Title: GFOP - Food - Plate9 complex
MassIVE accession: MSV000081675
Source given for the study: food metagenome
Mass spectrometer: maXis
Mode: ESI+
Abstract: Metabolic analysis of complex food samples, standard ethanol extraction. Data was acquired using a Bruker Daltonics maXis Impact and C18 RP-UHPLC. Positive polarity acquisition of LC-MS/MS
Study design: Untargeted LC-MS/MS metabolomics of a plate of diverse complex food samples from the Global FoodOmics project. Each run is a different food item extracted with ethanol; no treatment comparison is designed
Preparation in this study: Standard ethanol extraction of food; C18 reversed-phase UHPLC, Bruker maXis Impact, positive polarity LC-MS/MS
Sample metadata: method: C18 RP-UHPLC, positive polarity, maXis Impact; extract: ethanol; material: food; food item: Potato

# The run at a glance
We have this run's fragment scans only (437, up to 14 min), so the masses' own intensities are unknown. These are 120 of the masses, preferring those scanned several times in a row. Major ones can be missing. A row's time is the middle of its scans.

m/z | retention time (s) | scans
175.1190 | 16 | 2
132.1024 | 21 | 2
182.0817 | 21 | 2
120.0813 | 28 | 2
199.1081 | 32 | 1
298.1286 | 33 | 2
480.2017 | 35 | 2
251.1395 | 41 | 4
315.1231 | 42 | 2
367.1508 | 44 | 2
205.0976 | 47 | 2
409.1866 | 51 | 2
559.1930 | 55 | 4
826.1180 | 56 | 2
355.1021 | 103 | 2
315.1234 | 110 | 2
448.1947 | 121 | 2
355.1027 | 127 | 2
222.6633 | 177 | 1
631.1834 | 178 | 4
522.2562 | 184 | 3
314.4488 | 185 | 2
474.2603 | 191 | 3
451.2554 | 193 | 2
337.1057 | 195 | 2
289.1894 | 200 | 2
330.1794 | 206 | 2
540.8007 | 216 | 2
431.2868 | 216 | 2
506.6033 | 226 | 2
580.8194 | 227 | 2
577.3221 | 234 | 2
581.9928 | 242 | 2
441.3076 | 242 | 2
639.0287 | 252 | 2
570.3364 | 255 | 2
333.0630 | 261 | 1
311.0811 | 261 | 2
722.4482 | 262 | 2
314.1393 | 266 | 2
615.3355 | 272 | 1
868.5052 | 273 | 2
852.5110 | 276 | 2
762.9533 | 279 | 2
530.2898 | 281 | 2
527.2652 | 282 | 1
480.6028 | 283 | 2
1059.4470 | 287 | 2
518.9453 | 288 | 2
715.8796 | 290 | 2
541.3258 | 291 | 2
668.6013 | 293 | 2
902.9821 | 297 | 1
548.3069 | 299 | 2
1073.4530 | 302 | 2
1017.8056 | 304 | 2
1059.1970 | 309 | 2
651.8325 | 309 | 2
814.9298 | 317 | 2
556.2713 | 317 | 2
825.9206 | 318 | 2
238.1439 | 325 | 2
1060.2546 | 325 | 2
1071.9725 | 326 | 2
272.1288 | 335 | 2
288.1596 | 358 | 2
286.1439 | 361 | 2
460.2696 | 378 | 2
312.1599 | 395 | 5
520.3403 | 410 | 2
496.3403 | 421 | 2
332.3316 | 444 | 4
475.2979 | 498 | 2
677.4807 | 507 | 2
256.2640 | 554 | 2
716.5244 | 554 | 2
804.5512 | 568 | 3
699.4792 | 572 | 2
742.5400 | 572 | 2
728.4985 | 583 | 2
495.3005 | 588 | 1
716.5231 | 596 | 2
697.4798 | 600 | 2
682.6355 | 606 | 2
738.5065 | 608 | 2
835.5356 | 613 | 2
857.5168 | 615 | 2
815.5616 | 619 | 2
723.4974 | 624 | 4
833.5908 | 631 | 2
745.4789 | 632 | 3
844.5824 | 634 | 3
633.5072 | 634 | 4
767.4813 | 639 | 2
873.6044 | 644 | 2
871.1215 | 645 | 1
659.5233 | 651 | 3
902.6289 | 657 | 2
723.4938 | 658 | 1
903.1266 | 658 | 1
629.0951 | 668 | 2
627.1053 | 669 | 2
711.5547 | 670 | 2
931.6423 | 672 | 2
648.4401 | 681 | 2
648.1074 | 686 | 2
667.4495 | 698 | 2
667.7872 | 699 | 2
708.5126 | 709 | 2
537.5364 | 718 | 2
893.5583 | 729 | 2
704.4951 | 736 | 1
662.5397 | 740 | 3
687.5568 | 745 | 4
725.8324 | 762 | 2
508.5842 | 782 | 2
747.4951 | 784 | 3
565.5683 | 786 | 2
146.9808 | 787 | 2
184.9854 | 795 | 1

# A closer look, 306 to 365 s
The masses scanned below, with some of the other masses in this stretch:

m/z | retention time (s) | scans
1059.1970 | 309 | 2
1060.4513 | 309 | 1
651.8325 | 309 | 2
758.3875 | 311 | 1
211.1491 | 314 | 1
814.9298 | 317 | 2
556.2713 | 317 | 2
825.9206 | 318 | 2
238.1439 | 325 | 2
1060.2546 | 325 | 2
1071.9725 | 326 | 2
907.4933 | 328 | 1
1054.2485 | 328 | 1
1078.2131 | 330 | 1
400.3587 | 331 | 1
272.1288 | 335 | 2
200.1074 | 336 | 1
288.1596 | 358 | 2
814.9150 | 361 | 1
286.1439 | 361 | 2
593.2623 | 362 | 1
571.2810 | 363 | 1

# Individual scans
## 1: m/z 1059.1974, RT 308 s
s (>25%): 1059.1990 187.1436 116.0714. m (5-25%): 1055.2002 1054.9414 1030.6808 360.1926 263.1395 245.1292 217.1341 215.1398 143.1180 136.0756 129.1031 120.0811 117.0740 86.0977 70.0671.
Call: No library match. Formula: undetermined. Fragments with one fitting formula: 129.1031 C6H13N2O+, 120.0811 C8H10N+, 116.0714 C5H10NO2+. Commonly read as 120.0811 (phenylalanine immonium), though other structures fit.

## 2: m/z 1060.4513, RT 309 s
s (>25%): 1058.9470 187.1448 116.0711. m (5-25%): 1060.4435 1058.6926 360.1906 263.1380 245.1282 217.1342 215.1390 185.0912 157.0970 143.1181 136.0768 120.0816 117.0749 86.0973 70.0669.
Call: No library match. Formula: undetermined. Fragments with one fitting formula: 136.0768 C8H10NO+, 120.0816 C8H10N+, 116.0711 C5H10NO2+, 86.0973 C5H12N+. Commonly read as 136.0768 (tyrosine immonium), 120.0816 (phenylalanine immonium), 86.0973 (leucine or isoleucine immonium), though other structures fit.

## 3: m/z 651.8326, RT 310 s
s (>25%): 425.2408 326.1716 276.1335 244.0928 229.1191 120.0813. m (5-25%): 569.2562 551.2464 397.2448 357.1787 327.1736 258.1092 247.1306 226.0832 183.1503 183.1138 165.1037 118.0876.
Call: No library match. Formula: undetermined. Fragments with one fitting formula: 120.0813 C8H10N+. Commonly read as 120.0813 (phenylalanine immonium), though other structures fit.

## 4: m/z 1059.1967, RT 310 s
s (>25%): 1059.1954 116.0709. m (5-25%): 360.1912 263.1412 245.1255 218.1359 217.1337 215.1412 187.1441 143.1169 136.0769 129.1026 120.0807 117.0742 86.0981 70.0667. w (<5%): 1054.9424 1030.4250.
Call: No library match. Formula: undetermined. Fragments with one fitting formula: 136.0769 C8H10NO+, 120.0807 C8H10N+, 116.0709 C5H10NO2+.

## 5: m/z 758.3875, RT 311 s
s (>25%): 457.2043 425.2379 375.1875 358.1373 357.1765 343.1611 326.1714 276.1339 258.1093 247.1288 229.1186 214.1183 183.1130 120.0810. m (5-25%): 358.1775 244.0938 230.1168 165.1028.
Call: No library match. Formula: undetermined. Fragments with one fitting formula: 165.1028 C9H13N2O+, 120.0810 C8H10N+. Commonly read as 120.0810 (phenylalanine immonium), though other structures fit.

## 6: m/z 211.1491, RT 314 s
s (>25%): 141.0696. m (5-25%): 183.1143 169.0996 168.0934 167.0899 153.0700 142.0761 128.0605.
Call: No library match. Tentative formulas, best first: C16H19+ 0.85. If C16H19+: assigned product ions: 153.0700 C12H9+, 141.0696 C11H9+.

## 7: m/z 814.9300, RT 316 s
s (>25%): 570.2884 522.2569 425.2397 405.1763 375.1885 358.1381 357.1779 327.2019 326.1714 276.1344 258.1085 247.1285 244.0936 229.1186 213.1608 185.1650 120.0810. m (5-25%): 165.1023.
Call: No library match. Formula: undetermined. Fragments with one fitting formula: 120.0810 C8H10N+. Commonly read as 120.0810 (phenylalanine immonium), though other structures fit.

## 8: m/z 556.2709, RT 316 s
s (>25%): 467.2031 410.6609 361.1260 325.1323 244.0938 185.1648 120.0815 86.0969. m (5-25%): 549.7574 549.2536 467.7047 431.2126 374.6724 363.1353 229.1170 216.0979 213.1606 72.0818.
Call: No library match. Formula: undetermined. Fragments with one fitting formula: 120.0815 C8H10N+, 86.0969 C5H12N+, 72.0818 C4H10N+. Commonly read as 120.0815 (phenylalanine immonium), 86.0969 (leucine or isoleucine immonium), though other structures fit.

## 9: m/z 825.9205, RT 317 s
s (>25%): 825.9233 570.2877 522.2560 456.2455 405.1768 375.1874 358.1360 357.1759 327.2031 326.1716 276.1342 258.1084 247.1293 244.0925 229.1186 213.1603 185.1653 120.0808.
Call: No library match. Formula: undetermined. Fragments with one fitting formula: 120.0808 C8H10N+. Commonly read as 120.0808 (phenylalanine immonium), though other structures fit.

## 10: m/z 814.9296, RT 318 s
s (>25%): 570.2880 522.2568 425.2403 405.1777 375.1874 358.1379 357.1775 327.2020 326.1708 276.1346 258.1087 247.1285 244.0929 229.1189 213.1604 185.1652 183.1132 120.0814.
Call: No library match. Formula: undetermined. Fragments with one fitting formula: 120.0814 C8H10N+. Commonly read as 120.0814 (phenylalanine immonium), though other structures fit.

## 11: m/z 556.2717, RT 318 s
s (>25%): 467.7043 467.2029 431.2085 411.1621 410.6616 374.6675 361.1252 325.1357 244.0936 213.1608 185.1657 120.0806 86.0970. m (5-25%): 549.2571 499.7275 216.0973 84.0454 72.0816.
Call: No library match. Formula: undetermined. Fragments with one fitting formula: 120.0806 C8H10N+, 86.0970 C5H12N+, 84.0454 C4H6NO+, 72.0816 C4H10N+. Commonly read as 120.0806 (phenylalanine immonium), 86.0970 (leucine or isoleucine immonium), 84.0454 (glutamate or glutamine fragment), though other structures fit.

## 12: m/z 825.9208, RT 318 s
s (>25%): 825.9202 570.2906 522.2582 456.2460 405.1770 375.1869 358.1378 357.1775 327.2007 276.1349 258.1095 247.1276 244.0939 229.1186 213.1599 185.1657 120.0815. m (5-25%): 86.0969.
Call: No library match. Formula: undetermined. Fragments with one fitting formula: 120.0815 C8H10N+, 86.0969 C5H12N+. Commonly read as 120.0815 (phenylalanine immonium), 86.0969 (leucine or isoleucine immonium), though other structures fit.

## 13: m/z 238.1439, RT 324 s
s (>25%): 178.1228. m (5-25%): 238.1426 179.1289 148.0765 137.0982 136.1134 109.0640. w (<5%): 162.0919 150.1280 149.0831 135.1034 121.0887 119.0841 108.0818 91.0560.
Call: C13H20NO3+; most likely C13H19NO3 as [M+H]+. No structure assigned.
Peaks:
- 238.1426 C13H20NO3+ (precursor)
- 178.1228 C11H16NO+ (C2H4O2 lost)
- 162.0919 C10H12NO+ (C3H8O2 lost)
- 150.1280 C10H16N+ (C3H4O3 lost)
- 148.0765 C9H10NO+ (C4H10O2 lost)
- 136.1134 C9H14N+

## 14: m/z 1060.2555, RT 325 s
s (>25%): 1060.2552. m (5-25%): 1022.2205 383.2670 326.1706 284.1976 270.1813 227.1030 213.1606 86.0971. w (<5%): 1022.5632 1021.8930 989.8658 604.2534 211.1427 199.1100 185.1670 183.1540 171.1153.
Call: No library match. Formula: undetermined. Fragments with one fitting formula: 86.0971 C5H12N+. Commonly read as 86.0971 (leucine or isoleucine immonium), though other structures fit.

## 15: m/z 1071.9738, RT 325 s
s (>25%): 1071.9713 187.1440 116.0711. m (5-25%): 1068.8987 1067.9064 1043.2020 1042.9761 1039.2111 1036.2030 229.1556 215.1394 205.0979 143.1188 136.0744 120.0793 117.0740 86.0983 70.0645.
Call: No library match. Formula: undetermined. Fragments with one fitting formula: 143.1188 C7H15N2O+, 116.0711 C5H10NO2+.

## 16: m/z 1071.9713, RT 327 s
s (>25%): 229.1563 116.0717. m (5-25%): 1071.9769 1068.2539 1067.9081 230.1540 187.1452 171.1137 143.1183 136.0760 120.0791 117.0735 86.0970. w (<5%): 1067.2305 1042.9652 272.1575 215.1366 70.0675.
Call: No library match. Formula: undetermined. Fragments with one fitting formula: 143.1183 C7H15N2O+, 116.0717 C5H10NO2+, 86.0970 C5H12N+. Commonly read as 86.0970 (leucine or isoleucine immonium), though other structures fit.

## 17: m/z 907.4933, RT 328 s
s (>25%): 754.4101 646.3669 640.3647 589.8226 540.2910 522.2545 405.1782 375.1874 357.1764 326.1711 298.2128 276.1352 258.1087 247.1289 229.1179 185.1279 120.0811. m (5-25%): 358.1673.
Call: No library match. Formula: undetermined. Fragments with one fitting formula: 120.0811 C8H10N+. Commonly read as 120.0811 (phenylalanine immonium), though other structures fit.

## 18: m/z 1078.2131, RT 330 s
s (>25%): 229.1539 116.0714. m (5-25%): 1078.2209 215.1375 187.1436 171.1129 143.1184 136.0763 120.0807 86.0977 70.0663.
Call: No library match. Formula: undetermined. Fragments with one fitting formula: 143.1184 C7H15N2O+, 136.0763 C8H10NO+, 120.0807 C8H10N+, 116.0714 C5H10NO2+. Commonly read as 136.0763 (tyrosine immonium), 120.0807 (phenylalanine immonium), though other structures fit.

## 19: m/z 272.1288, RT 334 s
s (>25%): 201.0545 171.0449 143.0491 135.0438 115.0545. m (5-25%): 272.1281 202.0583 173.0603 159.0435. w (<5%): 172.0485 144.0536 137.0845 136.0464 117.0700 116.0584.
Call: Piperyline, C16H17NO3, [M+H]+, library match (level 2). SMILES O=C(C=CC=Cc1ccc2c(c1)OCO2)N1CCCC1 Stereochemistry is not determined. (Benzodioxoles).
Peaks:
- 272.1281 C16H18NO3+ (precursor)
- 201.0545 C12H9O3+ (piece *C(=O)C=CC=Cc1ccc2c(c1)OCO2)
- 173.0603 C11H9O2+ (piece *C=CC=Cc1ccc2c(c1)OCO2)
- 171.0449 C11H7O2+
- 143.0491 C10H7O+
- 135.0438 C8H7O2+
- 117.0700 C9H9+
- 115.0545 C9H7+

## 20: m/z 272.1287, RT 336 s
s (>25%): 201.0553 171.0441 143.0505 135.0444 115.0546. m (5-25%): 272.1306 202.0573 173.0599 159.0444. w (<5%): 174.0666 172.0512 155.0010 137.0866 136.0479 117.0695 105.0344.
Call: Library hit: Piperyline; C16H17NO3; [M+H]+; O=C(C=CC=Cc1ccc2c(c1)OCO2)N1CCCC1. (Benzodioxoles).
Peaks:
- 272.1306 C16H18NO3+ (precursor)
- 201.0553 C12H9O3+ (piece *C(=O)C=CC=Cc1ccc2c(c1)OCO2)
- 173.0599 C11H9O2+ (piece *C=CC=Cc1ccc2c(c1)OCO2)
- 171.0441 C11H7O2+
- 159.0444 C10H7O2+
- 143.0505 C10H7O+
- 135.0444 C8H7O2+
- 117.0695 C9H9+
- 115.0546 C9H7+
- 105.0344 C7H5O+

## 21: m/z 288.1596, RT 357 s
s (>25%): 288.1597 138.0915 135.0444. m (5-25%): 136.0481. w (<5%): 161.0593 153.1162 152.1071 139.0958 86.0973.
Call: Putatively Piperanine (C17H21NO3, [M+H]+): O=C(C=CCCc1ccc2c(c1)OCO2)N1CCCCC1 A positional isomer or stereoisomer could give the same spectrum. Compound class: Organoheterocyclic compounds / Benzodioxoles.
Peaks:
- 288.1597 C17H22NO3+ (precursor)
- 161.0593 C10H9O2+
- 152.1071 C9H14NO+ (piece *CC=CC(=O)N1CCCCC1)
- 138.0915 C8H12NO+ (piece *C=CC(=O)N1CCCCC1)
- 135.0444 C8H7O2+ methylenedioxybenzyl or methoxybenzoyl

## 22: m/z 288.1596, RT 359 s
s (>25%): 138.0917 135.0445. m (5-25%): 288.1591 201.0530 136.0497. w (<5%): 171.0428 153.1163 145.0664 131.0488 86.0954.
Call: Putatively Piperanine (C17H21NO3, [M+H]+): O=C(C=CCCc1ccc2c(c1)OCO2)N1CCCCC1. (Organoheterocyclic compounds / Benzodioxoles).
Peaks:
- 288.1591 C17H22NO3+ (precursor)
- 138.0917 C8H12NO+ (piece *C=CC(=O)N1CCCCC1)
- 135.0445 C8H7O2+ methylenedioxybenzyl or methoxybenzoyl
- 131.0488 C9H7O+

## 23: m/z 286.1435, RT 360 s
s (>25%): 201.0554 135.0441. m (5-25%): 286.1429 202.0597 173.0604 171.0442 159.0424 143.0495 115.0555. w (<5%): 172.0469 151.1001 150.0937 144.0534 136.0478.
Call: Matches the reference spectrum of Piperine. Formula C17H19NO3, ion [M+H]+, structure O=C(C=CC=Cc1ccc2c(c1)OCO2)N1CCCCC1. Compound class: Alkaloids and derivatives.
Peaks:
- 286.1429 C17H20NO3+ (precursor)
- 201.0554 C12H9O3+ (piece *C(=O)C=CC=Cc1ccc2c(c1)OCO2)
- 173.0604 C11H9O2+ (piece *C=CC=Cc1ccc2c(c1)OCO2)
- 171.0442 C11H7O2+
- 143.0495 C10H7O+
- 135.0441 C8H7O2+
- 115.0555 C9H7+

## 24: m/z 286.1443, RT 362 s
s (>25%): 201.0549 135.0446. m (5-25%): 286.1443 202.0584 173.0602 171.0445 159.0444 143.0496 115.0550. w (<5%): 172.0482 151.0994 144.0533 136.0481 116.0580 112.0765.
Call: Level 2: Piperine | C17H19NO3 | [M+H]+ | c1(C=CC=CC(=O)N2CCCCC2)ccc2c(c1)OCO2. Class: Alkaloids and derivatives.
Peaks:
- 286.1443 C17H20NO3+ (precursor)
- 201.0549 C12H9O3+ (piece *C(=O)C=CC=Cc1ccc2c(c1)OCO2)
- 173.0602 C11H9O2+ (piece *C=CC=Cc1ccc2c(c1)OCO2)
- 171.0445 C11H7O2+
- 159.0444 C10H7O2+
- 143.0496 C10H7O+
- 135.0446 C8H7O2+
- 115.0550 C9H7+
- 112.0765 C6H10NO+ (piece *C(=O)N1CCCCC1)

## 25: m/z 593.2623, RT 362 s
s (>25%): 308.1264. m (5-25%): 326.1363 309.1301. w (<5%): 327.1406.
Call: Elutes with scan 23, and the two masses fit one molecule, C17H19NO3, as [M+H]+ there and [2M+Na]+ here. That would make the ion C34H38N2NaO6+.
Peaks:
- 326.1363 C17H21NNaO4+
- 308.1264 C17H19NNaO3+

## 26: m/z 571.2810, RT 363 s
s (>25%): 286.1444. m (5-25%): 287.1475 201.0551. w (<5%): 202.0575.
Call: Appears at about the same time as scan 23, and the two masses fit one molecule, C17H19NO3, as [M+H]+ there and [2M+H]+ here. That would make the ion C34H39N2O6+.
Peaks:
- 286.1444 C17H20NO3+
- 201.0551 C12H9O3+

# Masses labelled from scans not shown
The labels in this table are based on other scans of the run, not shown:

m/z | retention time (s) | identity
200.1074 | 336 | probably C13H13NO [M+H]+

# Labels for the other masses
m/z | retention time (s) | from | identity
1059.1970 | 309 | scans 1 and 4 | unlabelled
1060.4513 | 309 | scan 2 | unlabelled
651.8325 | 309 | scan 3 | unlabelled
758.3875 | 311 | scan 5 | unlabelled
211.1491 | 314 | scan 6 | unlabelled
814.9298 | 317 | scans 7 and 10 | unlabelled
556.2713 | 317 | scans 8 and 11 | unlabelled
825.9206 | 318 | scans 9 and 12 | unlabelled
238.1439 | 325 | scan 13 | probably C13H19NO3 [M+H]+
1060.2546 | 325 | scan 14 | unlabelled
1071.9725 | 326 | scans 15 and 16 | unlabelled
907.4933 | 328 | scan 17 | unlabelled
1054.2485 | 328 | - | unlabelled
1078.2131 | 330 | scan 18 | unlabelled
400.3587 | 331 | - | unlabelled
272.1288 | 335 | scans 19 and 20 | putatively Piperyline, C16H17NO3 [M+H]+
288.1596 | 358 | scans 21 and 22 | putatively Piperanine, C17H21NO3 [M+H]+
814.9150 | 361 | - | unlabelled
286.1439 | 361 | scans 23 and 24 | putatively Piperine, C17H19NO3 [M+H]+
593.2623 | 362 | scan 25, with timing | probably [2M+Na]+ of the molecule that gives 286.1439 (putatively Piperine)
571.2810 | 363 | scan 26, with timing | probably [2M+H]+ of the molecule that gives 286.1439 (putatively Piperine)

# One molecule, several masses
- At 361 s, 3 masses probably come from one molecule, putatively Piperine (C17H19NO3): 286.1439 [M+H]+, 571.2810 [2M+H]+ and 593.2623 [2M+Na]+.